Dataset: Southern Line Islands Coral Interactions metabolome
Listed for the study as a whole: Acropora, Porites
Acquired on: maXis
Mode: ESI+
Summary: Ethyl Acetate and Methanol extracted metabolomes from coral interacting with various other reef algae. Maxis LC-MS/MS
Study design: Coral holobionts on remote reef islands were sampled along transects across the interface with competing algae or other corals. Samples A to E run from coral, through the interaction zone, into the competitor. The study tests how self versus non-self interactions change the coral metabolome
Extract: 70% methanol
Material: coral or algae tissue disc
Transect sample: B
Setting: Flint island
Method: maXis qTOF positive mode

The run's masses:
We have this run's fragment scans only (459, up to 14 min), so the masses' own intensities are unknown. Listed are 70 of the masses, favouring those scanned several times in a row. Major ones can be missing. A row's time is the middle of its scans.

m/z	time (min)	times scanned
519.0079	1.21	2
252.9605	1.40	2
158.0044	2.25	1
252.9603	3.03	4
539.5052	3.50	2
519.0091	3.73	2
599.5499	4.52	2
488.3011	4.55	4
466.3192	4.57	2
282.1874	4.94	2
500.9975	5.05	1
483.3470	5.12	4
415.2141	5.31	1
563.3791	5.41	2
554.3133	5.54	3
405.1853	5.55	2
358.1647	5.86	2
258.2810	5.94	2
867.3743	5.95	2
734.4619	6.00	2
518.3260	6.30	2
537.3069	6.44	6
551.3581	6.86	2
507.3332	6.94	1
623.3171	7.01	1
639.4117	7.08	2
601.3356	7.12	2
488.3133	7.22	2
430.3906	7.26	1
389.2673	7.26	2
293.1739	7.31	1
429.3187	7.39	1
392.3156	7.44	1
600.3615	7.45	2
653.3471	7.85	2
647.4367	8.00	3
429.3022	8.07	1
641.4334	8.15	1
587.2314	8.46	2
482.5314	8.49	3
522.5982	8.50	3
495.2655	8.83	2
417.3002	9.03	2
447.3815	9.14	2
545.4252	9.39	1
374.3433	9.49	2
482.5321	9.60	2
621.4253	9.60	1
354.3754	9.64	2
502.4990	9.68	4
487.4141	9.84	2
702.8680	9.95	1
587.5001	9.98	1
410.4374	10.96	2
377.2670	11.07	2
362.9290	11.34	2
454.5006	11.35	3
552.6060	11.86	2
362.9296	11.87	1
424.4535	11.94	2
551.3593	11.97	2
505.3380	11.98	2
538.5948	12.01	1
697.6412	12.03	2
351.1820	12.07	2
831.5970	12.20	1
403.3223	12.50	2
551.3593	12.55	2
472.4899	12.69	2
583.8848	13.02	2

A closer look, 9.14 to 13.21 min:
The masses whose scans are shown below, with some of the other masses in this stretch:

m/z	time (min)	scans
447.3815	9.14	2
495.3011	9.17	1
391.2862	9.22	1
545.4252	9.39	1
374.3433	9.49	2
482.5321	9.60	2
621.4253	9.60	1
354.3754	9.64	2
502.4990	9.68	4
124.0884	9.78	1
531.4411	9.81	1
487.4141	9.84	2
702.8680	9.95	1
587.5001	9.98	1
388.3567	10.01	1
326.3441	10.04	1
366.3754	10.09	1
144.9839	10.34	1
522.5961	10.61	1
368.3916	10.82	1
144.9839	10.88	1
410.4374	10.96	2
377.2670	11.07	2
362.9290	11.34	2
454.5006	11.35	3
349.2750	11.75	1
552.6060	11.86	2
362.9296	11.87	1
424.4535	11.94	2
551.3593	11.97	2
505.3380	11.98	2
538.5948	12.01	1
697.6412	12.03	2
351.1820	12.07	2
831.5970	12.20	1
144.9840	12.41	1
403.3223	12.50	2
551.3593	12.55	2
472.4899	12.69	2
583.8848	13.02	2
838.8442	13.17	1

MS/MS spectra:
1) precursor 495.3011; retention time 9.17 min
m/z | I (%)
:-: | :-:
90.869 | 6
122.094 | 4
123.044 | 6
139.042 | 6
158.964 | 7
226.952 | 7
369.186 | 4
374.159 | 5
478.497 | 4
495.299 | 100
Ion formula probably C29H45NaO3P+. Another ion of the same compound would help confirm this.

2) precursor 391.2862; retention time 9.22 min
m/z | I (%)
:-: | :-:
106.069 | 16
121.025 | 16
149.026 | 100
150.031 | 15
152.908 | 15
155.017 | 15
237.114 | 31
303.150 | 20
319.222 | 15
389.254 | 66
Ion formula probably C24H39O4+. Some main peaks are unassigned, so the spectrum may be mixed.

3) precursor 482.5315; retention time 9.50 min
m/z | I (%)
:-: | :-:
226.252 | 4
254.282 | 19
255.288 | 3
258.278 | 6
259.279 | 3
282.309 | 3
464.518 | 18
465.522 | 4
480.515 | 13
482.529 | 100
Ion C32H68NO+, likely [M+H]+ of C32H67NO; structure open. A better scan would help confirm this.
Fragment ions:
- 226.252 = C15H32N+
- 254.282 = C17H36N+
- 258.278 = C16H36NO+
- 464.518 = C32H66N+ loss of H2O
- 482.529 = precursor
Possible structures for C32H67NO [M+H]+ (probability):
- 19% N-hexadecylhexadecan-1-amine oxide, CCCCCCCCCCCCCCCC[NH+]([O-])CCCCCCCCCCCCCCCC
- 81% something else

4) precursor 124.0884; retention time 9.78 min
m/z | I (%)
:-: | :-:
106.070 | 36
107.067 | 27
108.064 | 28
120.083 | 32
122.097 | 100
Ion formula probably C6H10N3+. Some main peaks are unassigned, so the spectrum may be mixed.

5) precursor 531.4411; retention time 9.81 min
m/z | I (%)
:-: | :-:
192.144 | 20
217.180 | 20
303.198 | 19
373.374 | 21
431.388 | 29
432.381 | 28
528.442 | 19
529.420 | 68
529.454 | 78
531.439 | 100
Ion formula probably C34H59O4+. Some main peaks are unassigned, so the spectrum may be mixed.

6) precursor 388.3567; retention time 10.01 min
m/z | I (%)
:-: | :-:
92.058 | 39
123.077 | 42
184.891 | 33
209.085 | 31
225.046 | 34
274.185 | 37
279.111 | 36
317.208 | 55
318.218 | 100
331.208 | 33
Ion formula probably C24H47NNaO+. Another ion of the same compound would help confirm this. Some main peaks are unassigned, so the spectrum may be mixed.

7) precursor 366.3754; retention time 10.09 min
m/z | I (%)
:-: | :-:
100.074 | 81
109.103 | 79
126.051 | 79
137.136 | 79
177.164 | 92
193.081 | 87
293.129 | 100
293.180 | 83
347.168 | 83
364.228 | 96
Ion formula probably C24H48NO+. A better scan would help confirm this. Some main peaks are unassigned, so the spectrum may be mixed.

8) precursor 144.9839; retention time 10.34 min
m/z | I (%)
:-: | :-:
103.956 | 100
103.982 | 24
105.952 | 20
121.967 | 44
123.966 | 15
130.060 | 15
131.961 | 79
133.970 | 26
Likely inorganic or metal-containing ion.

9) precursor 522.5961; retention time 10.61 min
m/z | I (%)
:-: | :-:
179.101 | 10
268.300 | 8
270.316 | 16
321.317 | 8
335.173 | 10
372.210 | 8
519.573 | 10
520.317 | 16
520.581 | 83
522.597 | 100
Ion formula probably C36H76N+.

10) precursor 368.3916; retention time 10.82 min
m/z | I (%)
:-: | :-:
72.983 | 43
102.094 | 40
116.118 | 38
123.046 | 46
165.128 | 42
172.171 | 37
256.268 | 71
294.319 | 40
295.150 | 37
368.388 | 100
Ion formula probably C24H50NO+. A better scan would help confirm this. Some main peaks are unassigned, so the spectrum may be mixed.

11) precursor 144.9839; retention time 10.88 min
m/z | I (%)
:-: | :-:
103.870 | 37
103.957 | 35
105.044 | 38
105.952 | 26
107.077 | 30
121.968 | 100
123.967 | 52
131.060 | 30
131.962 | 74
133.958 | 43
Likely inorganic or metal-containing ion.

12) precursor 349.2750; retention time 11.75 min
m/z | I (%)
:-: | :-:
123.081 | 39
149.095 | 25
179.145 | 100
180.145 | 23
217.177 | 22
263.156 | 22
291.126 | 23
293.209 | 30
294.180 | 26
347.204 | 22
Ion formula probably C22H37O3+. A better scan would help confirm this. Some main peaks are unassigned, so the spectrum may be mixed.

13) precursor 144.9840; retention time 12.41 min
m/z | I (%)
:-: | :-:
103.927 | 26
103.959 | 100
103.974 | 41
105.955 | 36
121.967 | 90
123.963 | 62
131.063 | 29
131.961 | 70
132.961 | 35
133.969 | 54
Likely inorganic or metal-containing ion.

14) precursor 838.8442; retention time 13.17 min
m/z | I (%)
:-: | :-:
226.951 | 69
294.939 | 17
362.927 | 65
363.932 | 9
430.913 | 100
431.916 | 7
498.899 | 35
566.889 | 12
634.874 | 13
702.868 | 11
Likely salt cluster ion.

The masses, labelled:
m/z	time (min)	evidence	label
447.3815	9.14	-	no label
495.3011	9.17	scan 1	tentatively C29H45NaO3P+
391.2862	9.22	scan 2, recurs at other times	tentatively C24H39O4+ (the spectrum may be mixed) (perhaps background, or a peak's tail)
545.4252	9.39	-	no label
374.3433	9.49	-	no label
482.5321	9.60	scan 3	probably C32H67NO [M+H]+
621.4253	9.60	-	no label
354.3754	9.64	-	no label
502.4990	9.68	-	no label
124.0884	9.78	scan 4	tentatively C6H10N3+ (the spectrum may be mixed)
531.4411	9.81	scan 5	tentatively C34H59O4+ (the spectrum may be mixed)
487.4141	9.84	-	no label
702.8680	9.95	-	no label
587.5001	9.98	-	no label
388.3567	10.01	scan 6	tentatively C24H47NNaO+ (the spectrum may be mixed)
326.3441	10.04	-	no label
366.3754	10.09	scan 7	tentatively C24H48NO+ (the spectrum may be mixed)
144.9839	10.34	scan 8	probably an inorganic or metal-containing ion
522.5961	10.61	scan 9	tentatively C36H76N+
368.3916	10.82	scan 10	tentatively C24H50NO+ (the spectrum may be mixed)
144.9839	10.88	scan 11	probably an inorganic or metal-containing ion
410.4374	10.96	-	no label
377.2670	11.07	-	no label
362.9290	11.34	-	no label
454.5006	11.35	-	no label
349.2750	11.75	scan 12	tentatively C22H37O3+ (the spectrum may be mixed)
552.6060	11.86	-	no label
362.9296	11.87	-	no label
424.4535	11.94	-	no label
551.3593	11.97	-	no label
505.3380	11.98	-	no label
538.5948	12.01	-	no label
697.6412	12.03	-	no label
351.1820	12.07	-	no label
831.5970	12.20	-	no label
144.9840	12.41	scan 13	probably an inorganic or metal-containing ion
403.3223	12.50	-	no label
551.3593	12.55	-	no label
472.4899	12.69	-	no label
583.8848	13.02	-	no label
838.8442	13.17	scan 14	probably a salt cluster ion